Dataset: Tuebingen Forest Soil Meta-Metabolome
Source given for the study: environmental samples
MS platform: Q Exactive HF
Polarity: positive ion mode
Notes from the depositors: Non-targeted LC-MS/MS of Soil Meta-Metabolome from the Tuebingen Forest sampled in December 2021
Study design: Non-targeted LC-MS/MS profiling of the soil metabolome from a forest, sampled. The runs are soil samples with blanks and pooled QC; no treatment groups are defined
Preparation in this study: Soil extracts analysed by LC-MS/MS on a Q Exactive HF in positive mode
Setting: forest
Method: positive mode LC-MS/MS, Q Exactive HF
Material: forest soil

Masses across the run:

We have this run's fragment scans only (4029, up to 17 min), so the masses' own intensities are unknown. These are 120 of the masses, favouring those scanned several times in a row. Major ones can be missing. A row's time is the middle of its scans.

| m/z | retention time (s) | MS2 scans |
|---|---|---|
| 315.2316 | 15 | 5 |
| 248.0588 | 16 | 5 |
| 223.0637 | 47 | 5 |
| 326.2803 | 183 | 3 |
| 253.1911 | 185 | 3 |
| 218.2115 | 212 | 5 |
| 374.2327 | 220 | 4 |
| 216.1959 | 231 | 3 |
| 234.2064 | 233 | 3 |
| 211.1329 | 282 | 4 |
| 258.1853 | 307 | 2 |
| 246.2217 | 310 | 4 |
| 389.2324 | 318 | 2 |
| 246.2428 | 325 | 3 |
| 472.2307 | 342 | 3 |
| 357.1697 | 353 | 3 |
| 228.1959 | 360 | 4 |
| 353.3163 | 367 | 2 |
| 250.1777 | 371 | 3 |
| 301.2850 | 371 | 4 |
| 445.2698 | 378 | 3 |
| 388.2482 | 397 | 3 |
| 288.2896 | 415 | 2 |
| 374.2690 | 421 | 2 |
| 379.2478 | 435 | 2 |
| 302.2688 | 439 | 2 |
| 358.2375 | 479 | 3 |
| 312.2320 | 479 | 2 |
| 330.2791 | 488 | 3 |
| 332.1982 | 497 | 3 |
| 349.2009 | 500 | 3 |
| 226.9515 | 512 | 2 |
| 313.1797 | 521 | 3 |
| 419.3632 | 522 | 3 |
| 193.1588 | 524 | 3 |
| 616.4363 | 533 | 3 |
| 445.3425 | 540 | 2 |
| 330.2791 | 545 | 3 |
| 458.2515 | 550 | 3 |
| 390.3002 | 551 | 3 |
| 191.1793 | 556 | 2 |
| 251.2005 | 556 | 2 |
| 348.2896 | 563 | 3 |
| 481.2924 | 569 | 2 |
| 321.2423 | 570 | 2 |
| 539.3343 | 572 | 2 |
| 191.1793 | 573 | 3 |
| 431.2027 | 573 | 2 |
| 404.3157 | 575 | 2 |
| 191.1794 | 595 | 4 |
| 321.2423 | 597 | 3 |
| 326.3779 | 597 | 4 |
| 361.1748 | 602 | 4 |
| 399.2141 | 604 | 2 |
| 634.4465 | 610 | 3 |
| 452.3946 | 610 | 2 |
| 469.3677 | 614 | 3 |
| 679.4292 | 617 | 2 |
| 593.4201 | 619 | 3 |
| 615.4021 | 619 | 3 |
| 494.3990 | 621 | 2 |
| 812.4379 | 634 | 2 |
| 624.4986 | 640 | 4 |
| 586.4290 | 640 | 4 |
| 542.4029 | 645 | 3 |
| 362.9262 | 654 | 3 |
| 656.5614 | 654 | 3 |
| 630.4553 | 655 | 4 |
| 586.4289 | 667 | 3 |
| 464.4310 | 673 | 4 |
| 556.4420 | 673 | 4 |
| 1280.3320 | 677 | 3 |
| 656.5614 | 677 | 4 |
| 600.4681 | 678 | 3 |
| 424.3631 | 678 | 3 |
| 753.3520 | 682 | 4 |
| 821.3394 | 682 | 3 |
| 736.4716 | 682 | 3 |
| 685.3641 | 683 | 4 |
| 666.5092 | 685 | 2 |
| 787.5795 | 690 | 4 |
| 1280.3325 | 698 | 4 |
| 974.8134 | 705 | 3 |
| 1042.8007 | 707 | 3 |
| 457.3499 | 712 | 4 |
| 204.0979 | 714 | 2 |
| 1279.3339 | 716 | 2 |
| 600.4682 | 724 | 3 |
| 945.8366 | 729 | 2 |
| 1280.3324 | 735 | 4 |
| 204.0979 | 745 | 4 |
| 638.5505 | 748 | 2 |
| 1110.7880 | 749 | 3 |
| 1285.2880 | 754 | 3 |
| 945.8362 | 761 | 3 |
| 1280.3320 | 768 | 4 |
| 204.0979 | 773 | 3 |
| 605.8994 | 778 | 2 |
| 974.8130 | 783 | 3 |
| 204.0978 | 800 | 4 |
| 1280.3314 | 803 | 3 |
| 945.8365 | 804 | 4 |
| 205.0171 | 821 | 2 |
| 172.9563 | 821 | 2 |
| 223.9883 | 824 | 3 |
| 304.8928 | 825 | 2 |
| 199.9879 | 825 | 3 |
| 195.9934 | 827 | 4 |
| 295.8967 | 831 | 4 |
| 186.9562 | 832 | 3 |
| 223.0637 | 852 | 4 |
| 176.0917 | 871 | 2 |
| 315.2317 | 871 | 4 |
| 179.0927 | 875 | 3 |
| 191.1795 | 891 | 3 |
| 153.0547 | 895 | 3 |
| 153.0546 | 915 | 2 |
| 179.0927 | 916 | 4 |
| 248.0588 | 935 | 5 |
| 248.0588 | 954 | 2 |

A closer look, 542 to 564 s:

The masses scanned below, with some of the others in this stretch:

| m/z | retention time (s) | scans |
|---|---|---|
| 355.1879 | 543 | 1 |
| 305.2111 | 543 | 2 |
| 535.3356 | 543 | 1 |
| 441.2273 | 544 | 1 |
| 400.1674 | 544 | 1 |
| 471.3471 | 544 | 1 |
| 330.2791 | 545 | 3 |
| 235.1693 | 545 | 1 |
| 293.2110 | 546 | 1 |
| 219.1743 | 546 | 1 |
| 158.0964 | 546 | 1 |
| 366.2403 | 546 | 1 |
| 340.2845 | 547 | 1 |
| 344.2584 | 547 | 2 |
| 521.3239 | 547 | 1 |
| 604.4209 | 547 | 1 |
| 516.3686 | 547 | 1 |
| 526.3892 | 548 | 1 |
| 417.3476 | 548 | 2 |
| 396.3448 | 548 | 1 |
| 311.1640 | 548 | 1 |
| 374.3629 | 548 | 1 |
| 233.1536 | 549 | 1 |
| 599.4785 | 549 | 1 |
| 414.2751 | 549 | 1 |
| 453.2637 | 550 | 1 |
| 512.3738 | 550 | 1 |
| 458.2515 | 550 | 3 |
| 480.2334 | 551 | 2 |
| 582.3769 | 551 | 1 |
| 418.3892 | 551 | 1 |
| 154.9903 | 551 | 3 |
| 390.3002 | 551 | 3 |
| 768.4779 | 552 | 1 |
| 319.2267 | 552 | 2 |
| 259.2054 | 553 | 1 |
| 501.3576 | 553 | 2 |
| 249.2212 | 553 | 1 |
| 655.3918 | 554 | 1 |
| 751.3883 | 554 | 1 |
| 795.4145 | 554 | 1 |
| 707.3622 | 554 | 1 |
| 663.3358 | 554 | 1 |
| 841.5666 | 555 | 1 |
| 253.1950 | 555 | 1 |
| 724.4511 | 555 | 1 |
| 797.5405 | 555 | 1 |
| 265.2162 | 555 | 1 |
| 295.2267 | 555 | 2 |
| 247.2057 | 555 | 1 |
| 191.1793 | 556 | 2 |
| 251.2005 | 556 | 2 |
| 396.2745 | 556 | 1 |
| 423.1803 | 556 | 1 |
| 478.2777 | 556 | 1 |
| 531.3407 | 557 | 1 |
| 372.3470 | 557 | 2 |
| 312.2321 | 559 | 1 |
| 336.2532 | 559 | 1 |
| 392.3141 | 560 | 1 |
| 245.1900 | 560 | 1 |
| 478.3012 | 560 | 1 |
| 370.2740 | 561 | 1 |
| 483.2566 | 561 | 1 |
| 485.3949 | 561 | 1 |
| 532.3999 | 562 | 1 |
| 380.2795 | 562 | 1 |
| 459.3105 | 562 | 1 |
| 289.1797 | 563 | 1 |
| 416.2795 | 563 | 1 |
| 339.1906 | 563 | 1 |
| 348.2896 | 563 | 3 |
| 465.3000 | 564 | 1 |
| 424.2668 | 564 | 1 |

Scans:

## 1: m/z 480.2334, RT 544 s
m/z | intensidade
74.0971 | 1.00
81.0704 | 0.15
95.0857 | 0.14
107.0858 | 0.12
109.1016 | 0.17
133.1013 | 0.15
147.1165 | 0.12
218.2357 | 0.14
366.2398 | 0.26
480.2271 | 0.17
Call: Small ions: 109.1016 C8H13+, 107.0858 C8H11+, 95.0857 C7H11+, 81.0704 C6H9+, 74.0971 C4H12N+. No formula scored well. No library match.

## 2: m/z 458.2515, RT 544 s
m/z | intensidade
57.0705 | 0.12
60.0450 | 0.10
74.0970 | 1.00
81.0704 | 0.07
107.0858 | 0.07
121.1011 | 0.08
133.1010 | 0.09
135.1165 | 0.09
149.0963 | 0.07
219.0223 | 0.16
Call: Small ions: 149.0963 C10H13O+, 107.0858 C8H11+, 81.0704 C6H9+, 74.0970 C4H12N+, 60.0450 C2H6NO+. No formula scored well. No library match.

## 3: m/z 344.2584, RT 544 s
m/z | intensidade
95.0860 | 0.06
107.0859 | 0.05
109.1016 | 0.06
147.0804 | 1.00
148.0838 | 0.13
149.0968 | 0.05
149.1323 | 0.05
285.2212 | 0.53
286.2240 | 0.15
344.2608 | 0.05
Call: Tentative composition C22H34NO2+. Confidence 0.82.
Peak assignments:
- 95.0860 = C7H11+
- 107.0859 = C8H11+
- 109.1016 = C8H13+
- 147.0804 = C10H11O+
- 149.0968 = C10H13O+
- 149.1323 = C11H17+
- 285.2212 = C20H29O+
- 344.2608 = precursor

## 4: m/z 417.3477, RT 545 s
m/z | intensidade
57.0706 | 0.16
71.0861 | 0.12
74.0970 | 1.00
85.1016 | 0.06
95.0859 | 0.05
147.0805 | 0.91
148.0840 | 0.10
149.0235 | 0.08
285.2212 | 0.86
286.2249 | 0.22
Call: Candidate ion formulas, none certain: C26H45N2O2+ 0.69. If right, neutral C26H44N2O2, [M+H]+. If C26H45N2O2+: assigned product ions: 285.2212 C20H29O+, 147.0805 C10H11O+, 95.0859 C7H11+, 85.1016 C6H13+, 74.0970 C4H12N+, 71.0861 C5H11+, 57.0706 C4H9+. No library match.

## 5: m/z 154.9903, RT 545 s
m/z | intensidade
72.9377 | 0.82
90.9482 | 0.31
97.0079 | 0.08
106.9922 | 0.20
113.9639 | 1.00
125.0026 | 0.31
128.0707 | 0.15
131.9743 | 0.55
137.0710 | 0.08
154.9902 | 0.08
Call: Probably not a sample metabolite as such: iron adduct ion, FeC4H7N2O+. Confidence 0.90.

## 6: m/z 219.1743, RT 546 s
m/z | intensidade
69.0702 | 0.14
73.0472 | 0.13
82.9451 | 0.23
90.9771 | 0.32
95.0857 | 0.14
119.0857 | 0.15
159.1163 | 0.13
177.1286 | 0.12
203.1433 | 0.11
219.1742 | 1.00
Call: The ion is C15H23O+. Confidence 1.00.
Peak assignments:
- 69.0702 = C5H9+
- 95.0857 = C7H11+
- 119.0857 = C9H11+
- 159.1163 = C12H15+
- 177.1286 = C12H17O+
- 203.1433 = C14H19O+
- 219.1742 = precursor
Possible structures for C15H22O [M+H]+ (probability):
- Nootkatone, C=C(C)C1CCC2=CC(=O)CC(C)C2(C)C1 (0.10)
- alpha-Cyperone, C=C(C)C1CCC2(C)CCC(=O)C(C)=C2C1 (0.04)
- Solavetivone, C=C(C)C1CCC2(C1)C(C)=CC(=O)CC2C (0.04)
- other (0.82)

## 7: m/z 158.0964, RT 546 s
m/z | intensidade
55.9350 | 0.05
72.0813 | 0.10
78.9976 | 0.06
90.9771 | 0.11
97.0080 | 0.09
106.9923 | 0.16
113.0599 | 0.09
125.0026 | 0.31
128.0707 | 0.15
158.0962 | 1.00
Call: No formula scored well. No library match.

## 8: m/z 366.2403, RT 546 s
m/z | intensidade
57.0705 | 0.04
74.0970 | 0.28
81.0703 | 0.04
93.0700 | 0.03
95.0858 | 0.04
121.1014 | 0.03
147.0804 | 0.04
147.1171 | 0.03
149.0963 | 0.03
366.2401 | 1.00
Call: Ion C22H33NNaO2+, likely [M+Na]+ of C22H33NO2; structure open. Another ion of the same compound would help confirm this. Confidence 0.72.
Peak assignments:
- 57.0705 = C4H9+
- 74.0970 = C4H12N+
- 81.0703 = C6H9+
- 93.0700 = C7H9+
- 95.0858 = C7H11+
- 147.0804 = C10H11O+
- 147.1171 = C11H15+
- 149.0963 = C10H13O+
- 366.2401 = precursor

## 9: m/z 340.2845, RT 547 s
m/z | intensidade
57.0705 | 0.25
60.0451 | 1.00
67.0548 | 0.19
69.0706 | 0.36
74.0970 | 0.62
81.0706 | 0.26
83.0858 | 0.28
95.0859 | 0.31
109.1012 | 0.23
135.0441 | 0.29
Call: Ion C20H38NO3+, likely [M+H]+ of C20H37NO3; structure open. Confidence 0.72.
Peak assignments:
- 57.0705 = C4H9+
- 60.0451 = C2H6NO+
- 67.0548 = C5H7+
- 69.0706 = C5H9+
- 74.0970 = C4H12N+
- 81.0706 = C6H9+
- 83.0858 = C6H11+
- 95.0859 = C7H11+
- 109.1012 = C8H13+
- 135.0441 = C8H7O2+

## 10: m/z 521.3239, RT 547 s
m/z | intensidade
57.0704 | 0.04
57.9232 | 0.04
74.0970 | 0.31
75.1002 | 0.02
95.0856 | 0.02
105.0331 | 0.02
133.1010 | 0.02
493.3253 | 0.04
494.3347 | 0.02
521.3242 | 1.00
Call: Tentative composition C31H46NaO5+. Another ion of the same compound would help confirm this.

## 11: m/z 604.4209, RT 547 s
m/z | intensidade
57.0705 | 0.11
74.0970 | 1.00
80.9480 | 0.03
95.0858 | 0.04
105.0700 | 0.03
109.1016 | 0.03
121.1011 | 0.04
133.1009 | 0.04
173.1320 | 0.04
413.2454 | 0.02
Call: Candidate ion formulas, none certain: C35H58NO7+ 0.54. If C35H58NO7+: peaks explained: 95.0858 C7H11+, 74.0970 C4H12N+, 57.0705 C4H9+. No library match.

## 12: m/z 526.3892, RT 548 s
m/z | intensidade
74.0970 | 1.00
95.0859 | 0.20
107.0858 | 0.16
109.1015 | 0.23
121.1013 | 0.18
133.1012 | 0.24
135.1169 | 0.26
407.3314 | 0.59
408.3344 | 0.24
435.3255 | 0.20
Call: Tentative composition C33H52NO4+. Confidence 0.60.
Peak assignments:
- 74.0970 = C4H12N+
- 95.0859 = C7H11+
- 107.0858 = C8H11+
- 109.1015 = C8H13+
- 135.1169 = C10H15+
- 407.3314 = C29H43O+
- 435.3255 = C30H43O2+
Possible structures for C33H51NO4 [M+H]+ (probability):
- CC(C)NC(=O)C1(C)CCC2(C)CCC3(C)C(=CC(=O)C4C5(C)CCC(=O)OC(C)(C)C5CCC43C)C2C1 (0.04)
- CC(=O)NC1(C)C(OC(C)=O)CCC2(C)C1CCC1(C)C2C(=O)C=C2C3C(C)C(C)CCC3(C)CCC21C (0.04)
- COC(=O)C1(C)C(NC(C)=O)CCC2(C)C1CCC1(C)C2C(=O)C=C2C3C(C)C(C)CCC3(C)CCC21C (0.03)
- other (0.89)

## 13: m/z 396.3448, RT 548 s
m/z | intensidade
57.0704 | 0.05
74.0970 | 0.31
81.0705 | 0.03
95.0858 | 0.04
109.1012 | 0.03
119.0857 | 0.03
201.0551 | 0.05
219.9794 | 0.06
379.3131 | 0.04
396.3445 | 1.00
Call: Tentative composition C22H47NNaO3+. Another ion of the same compound would help confirm this. Confidence 0.82.
Peak assignments:
- 57.0704 = C4H9+
- 74.0970 = C4H12N+
- 81.0705 = C6H9+
- 95.0858 = C7H11+
- 109.1012 = C8H13+
- 119.0857 = C9H11+
- 396.3445 = precursor

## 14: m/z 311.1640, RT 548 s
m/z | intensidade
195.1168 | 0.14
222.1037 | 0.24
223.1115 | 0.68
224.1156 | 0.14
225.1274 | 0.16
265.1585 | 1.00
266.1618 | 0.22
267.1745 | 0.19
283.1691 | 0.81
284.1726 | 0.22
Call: The ion is C20H23O3+. Confidence 0.97.
Peak assignments:
- 195.1168 = C15H15+
- 222.1037 = C16H14O+•
- 223.1115 = C16H15O+
- 225.1274 = C16H17O+
- 265.1585 = C19H21O+
- 267.1745 = C19H23O+
- 283.1691 = C19H23O2+

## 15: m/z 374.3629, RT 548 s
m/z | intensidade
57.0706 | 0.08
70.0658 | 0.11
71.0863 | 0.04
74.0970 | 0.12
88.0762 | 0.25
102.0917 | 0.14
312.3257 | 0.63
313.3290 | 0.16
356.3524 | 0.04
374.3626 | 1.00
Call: The ion is C22H48NO3+.

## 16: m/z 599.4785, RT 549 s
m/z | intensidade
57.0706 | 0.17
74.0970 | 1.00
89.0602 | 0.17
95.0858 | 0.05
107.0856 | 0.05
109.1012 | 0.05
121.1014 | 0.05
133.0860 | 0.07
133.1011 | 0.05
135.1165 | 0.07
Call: Candidate ion formulas, none certain: C37H63N2O4+ 0.70. If C37H63N2O4+: fragment formulas: 135.1165 C10H15+, 109.1012 C8H13+, 107.0856 C8H11+, 95.0858 C7H11+, 74.0970 C4H12N+, 57.0706 C4H9+. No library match.

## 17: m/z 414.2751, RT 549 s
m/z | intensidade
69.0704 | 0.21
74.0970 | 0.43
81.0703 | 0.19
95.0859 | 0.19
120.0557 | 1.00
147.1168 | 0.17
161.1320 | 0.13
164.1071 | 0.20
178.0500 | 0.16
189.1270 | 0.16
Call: C24H36N3O3+ fits the precursor's mass; [M+H]+ of C24H35N3O3. Structure not assigned.
Peak assignments:
- 69.0704 = C5H9+
- 74.0970 = C4H12N+
- 81.0703 = C6H9+
- 95.0859 = C7H11+
- 120.0557 = C6H6N3+
- 147.1168 = C11H15+
- 161.1320 = C12H17+
- 164.1071 = C10H14NO+
- 178.0500 = C9H8NO3+
- 189.1270 = C13H17O+

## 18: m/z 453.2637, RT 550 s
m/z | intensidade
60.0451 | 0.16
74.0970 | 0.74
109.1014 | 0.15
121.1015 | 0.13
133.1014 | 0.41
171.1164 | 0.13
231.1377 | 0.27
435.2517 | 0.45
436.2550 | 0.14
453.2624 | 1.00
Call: Tentative composition C28H37O5+. Confidence 0.69.
Peak assignments:
- 109.1014 = C8H13+
- 171.1164 = C13H15+
- 231.1377 = C15H19O2+
- 453.2624 = precursor

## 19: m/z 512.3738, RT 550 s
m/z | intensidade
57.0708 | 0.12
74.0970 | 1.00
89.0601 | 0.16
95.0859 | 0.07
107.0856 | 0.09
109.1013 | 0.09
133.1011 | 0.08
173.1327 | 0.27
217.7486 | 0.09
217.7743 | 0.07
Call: Tentative composition C32H50NO4+. Confidence 0.77.
Peak assignments:
- 57.0708 = C4H9+
- 95.0859 = C7H11+
- 107.0856 = C8H11+
- 109.1013 = C8H13+
- 173.1327 = C13H17+

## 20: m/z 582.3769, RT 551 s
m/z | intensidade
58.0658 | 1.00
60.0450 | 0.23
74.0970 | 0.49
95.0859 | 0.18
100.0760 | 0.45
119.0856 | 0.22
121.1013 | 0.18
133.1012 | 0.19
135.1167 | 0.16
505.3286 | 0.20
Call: Small ions: 135.1167 C10H15+, 119.0856 C9H11+, 100.0760 C5H10NO+, 95.0859 C7H11+, 74.0970 C4H12N+. No formula scored well. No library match.

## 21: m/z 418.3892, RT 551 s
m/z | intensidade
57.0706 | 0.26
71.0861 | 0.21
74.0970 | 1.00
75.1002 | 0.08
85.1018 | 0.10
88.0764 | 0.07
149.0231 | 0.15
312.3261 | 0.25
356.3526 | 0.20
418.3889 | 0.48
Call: Tentative composition C24H52NO4+. Confidence 0.52.
Peak assignments:
- 57.0706 = C4H9+
- 71.0861 = C5H11+
- 74.0970 = C4H12N+
- 85.1018 = C6H13+
- 88.0764 = C4H10NO+
- 312.3261 = C20H42NO+
- 356.3526 = C22H46NO2+
- 418.3889 = precursor

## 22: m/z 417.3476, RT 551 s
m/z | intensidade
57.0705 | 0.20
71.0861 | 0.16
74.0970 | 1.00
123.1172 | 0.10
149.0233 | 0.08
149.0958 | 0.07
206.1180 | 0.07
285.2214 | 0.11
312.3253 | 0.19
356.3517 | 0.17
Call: Tentative composition C26H45N2O2+. Another ion of the same compound would help confirm this. Confidence 0.61.
Peak assignments:
- 57.0705 = C4H9+
- 71.0861 = C5H11+
- 74.0970 = C4H12N+
- 123.1172 = C9H15+
- 149.0958 = C10H13O+
- 206.1180 = C12H16NO2+
- 285.2214 = C20H29O+

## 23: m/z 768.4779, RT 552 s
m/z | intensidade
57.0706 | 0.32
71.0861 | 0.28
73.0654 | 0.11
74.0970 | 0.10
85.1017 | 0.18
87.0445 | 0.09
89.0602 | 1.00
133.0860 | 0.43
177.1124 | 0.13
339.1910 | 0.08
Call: Tentative composition C34H74NO15S+. Confidence 0.58.
Peak assignments:
- 57.0706 = C4H9+
- 71.0861 = C5H11+
- 73.0654 = C4H9O+
- 85.1017 = C6H13+
- 87.0445 = C4H7O2+
- 89.0602 = C4H9O2+
- 177.1124 = C8H17O4+
Possible structures for C34H70O15S [M+NH4]+ (probability):
- CCCCCCCCCCCCOCCOCCOCCOCCOCCOCCOCCOCCOCCOCCOCCOS(=O)(=O)O (0.49)
- other (0.51)

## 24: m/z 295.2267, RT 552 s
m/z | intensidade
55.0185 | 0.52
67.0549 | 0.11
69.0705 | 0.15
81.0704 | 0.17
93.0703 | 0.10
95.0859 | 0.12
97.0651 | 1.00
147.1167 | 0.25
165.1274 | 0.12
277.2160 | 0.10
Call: Ion C18H31O3+, likely [M+H]+ of C18H30O3; structure open. Confidence 0.74.
Peak assignments:
- 55.0185 = C3H3O+
- 67.0549 = C5H7+
- 69.0705 = C5H9+
- 81.0704 = C6H9+
- 93.0703 = C7H9+
- 95.0859 = C7H11+
- 97.0651 = C6H9O+
- 147.1167 = C11H15+
- 165.1274 = C11H17O+
- 277.2160 = C18H29O2+

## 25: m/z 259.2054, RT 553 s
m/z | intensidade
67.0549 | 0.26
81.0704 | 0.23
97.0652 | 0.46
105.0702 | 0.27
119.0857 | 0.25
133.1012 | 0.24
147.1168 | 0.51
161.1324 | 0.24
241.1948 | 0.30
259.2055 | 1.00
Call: The ion is C18H27O+. Confidence 1.00. Likely class: Fatty Acyls.
Peak assignments:
- 67.0549 = C5H7+
- 81.0704 = C6H9+
- 97.0652 = C6H9O+
- 105.0702 = C8H9+
- 119.0857 = C9H11+
- 147.1168 = C11H15+
- 161.1324 = C12H17+
- 241.1948 = C18H25+
- 259.2055 = precursor

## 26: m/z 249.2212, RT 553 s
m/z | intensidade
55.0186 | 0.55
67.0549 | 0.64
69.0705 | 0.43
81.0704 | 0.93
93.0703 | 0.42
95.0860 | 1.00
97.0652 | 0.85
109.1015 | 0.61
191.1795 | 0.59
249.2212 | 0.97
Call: The ion is C17H29O+. Confidence 1.00.
Peak assignments:
- 55.0186 = C3H3O+
- 67.0549 = C5H7+
- 69.0705 = C5H9+
- 81.0704 = C6H9+
- 93.0703 = C7H9+
- 95.0860 = C7H11+
- 97.0652 = C6H9O+
- 109.1015 = C8H13+
- 191.1795 = C14H23+
- 249.2212 = precursor

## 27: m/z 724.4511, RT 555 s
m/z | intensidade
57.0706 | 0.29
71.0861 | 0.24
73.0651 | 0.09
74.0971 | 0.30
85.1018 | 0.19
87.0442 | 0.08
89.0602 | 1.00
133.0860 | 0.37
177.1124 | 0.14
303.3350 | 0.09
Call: The ion is C32H70NO14S+. Confidence 0.94.
Peak assignments:
- 57.0706 = C4H9+
- 71.0861 = C5H11+
- 73.0651 = C4H9O+
- 85.1018 = C6H13+
- 87.0442 = C4H7O2+
- 89.0602 = C4H9O2+
- 177.1124 = C8H17O4+

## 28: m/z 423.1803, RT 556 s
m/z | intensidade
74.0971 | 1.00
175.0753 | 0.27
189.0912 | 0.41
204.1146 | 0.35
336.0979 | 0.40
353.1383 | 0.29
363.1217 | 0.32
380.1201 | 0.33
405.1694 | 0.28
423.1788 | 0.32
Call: Tentative composition C25H27O6+. Confidence 0.73.
Peak assignments:
- 175.0753 = C11H11O2+
- 189.0912 = C12H13O2+
- 204.1146 = C13H16O2+•
- 353.1383 = C21H21O5+
- 405.1694 = C25H25O5+
- 423.1788 = precursor

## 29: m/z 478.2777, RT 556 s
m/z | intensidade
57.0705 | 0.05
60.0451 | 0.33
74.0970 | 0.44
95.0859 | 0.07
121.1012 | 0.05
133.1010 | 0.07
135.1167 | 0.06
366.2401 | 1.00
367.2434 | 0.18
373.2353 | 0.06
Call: Small ions: 135.1167 C10H15+, 95.0859 C7H11+, 74.0970 C4H12N+. No formula scored well. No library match.

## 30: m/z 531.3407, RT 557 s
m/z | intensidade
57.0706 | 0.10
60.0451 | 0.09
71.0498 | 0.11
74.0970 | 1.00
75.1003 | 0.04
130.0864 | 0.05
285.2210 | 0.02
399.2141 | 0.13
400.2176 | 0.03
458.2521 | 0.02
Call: Small ions: 74.0970 C4H12N+. Candidate ion formulas, none certain: C28H48N2NaO6+ 0.13. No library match.

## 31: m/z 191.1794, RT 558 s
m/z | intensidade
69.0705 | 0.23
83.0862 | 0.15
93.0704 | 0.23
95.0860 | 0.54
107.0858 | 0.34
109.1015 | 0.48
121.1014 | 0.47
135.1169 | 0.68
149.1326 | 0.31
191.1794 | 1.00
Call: The ion is C14H23+. Confidence 1.00.
Peak assignments:
- 69.0705 = C5H9+
- 83.0862 = C6H11+
- 93.0704 = C7H9+
- 95.0860 = C7H11+
- 107.0858 = C8H11+
- 109.1015 = C8H13+
- 135.1169 = C10H15+
- 149.1326 = C11H17+
- 191.1794 = precursor

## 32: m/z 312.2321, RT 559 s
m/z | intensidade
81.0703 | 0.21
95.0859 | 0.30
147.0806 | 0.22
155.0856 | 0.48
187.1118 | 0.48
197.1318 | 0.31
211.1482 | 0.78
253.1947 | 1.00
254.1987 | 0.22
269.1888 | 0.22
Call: The ion is C21H30NO+. Confidence 0.94.
Peak assignments:
- 81.0703 = C6H9+
- 95.0859 = C7H11+
- 147.0806 = C10H11O+
- 155.0856 = C12H11+
- 187.1118 = C13H15O+
- 211.1482 = C16H19+
- 253.1947 = C19H25+

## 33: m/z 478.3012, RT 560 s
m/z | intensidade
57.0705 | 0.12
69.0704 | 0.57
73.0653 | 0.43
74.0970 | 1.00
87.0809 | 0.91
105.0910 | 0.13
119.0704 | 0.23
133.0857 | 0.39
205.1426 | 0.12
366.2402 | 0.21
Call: Tentative composition C23H44NO9+. The call may need more than this one scan. Confidence 0.54.
Peak assignments:
- 57.0705 = C4H9+
- 69.0704 = C5H9+
- 73.0653 = C4H9O+
- 87.0809 = C5H11O+
- 105.0910 = C5H13O2+
- 119.0704 = C5H11O3+
- 366.2402 = C21H34O5+•

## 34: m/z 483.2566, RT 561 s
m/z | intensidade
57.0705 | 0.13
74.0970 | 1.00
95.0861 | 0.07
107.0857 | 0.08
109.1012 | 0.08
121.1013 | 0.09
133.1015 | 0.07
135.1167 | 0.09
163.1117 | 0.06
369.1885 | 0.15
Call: Small ions: 163.1117 C11H15O+, 135.1167 C10H15+, 109.1012 C8H13+, 107.0857 C8H11+, 95.0861 C7H11+, 74.0970 C4H12N+. No formula scored well. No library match.

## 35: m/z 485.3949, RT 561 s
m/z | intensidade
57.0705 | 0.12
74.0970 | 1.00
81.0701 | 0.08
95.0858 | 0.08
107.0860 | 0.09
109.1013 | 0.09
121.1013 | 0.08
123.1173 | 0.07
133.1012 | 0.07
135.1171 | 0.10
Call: Candidate ion formulas, none certain: C27H53N2O5+ 0.77. If C27H53N2O5+: assigned product ions: 135.1171 C10H15+, 123.1173 C9H15+, 109.1013 C8H13+, 107.0860 C8H11+, 95.0858 C7H11+, 81.0701 C6H9+, 74.0970 C4H12N+, 57.0705 C4H9+. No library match.

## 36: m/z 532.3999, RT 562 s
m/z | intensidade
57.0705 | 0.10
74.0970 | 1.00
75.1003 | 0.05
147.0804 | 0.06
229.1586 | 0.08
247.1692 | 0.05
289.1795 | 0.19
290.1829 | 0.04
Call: Small ions: 147.0804 C10H11O+, 74.0970 C4H12N+. No formula scored well. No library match.

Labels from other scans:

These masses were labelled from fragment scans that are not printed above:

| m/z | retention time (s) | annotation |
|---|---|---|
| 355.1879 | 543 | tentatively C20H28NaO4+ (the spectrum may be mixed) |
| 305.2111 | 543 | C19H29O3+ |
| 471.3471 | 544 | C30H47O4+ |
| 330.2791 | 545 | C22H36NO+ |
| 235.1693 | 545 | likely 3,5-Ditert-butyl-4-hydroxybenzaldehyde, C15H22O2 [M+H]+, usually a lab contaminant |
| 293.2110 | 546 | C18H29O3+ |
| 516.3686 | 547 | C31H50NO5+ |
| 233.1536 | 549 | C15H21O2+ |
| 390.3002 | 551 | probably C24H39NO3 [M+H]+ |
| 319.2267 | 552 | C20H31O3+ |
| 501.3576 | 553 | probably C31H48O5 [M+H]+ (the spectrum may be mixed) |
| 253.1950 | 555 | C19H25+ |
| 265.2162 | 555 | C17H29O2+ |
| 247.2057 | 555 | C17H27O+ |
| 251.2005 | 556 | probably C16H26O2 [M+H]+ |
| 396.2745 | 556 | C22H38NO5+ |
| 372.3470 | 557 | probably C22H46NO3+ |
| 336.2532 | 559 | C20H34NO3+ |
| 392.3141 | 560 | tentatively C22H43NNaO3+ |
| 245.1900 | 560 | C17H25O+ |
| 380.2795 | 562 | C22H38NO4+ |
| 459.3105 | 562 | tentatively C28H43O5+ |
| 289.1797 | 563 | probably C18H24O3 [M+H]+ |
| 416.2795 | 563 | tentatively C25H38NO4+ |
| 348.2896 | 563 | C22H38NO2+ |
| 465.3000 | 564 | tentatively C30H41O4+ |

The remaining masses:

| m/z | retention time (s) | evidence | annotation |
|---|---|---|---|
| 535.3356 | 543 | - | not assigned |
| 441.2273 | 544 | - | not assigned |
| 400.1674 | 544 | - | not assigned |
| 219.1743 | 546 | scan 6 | C15H23O+ |
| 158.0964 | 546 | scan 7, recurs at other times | not assigned (perhaps background, or a peak's tail) |
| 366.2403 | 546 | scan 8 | probably C22H33NO2 [M+Na]+ |
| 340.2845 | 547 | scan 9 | probably C20H37NO3 [M+H]+ |
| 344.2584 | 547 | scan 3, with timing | probably [M+H]+ of the molecule that gives 366.2403 (C22H33NO2) |
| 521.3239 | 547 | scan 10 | tentatively C31H46NaO5+ |
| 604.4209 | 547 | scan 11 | not assigned |
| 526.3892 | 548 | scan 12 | tentatively C33H52NO4+ |
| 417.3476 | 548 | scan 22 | tentatively C26H45N2O2+ |
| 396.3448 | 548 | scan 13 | tentatively C22H47NNaO3+ |
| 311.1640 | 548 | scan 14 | C20H23O3+ |
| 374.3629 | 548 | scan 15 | probably C22H48NO3+ |
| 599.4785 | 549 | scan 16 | not assigned |
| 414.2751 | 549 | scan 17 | probably C24H35N3O3 [M+H]+ |
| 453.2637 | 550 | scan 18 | tentatively C28H37O5+ |
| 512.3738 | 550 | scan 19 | tentatively C32H50NO4+ |
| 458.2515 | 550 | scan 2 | not assigned |
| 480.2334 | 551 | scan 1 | not assigned |
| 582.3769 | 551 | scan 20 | not assigned |
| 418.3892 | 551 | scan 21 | tentatively C24H52NO4+ |
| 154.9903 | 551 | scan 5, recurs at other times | probably an iron adduct ion (perhaps background, or a peak's tail) |
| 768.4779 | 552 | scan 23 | tentatively C34H74NO15S+ |
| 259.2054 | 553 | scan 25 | C18H27O+ |
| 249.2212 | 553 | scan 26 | C17H29O+ |
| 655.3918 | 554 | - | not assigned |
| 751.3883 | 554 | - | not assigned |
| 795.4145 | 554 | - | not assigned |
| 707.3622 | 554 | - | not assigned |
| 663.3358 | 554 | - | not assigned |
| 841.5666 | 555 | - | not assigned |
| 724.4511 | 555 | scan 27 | C32H70NO14S+ |
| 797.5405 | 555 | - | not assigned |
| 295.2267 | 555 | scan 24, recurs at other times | probably C18H30O3 [M+H]+ (perhaps background, or a peak's tail) |
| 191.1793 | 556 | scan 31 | C14H23+ |
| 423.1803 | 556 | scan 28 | tentatively C25H27O6+ |
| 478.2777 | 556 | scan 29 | not assigned |
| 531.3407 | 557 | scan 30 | not assigned |
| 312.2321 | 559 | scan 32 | C21H30NO+ |
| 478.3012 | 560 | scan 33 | tentatively C23H44NO9+ |
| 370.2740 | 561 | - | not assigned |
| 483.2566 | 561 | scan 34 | not assigned |
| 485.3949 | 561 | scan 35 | not assigned |
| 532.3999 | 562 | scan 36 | not assigned |
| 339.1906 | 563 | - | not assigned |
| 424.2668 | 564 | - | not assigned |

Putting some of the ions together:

- At 546 s, 2 masses probably come from one molecule, C22H33NO2: 366.2403 [M+Na]+ and 344.2584 [M+H]+.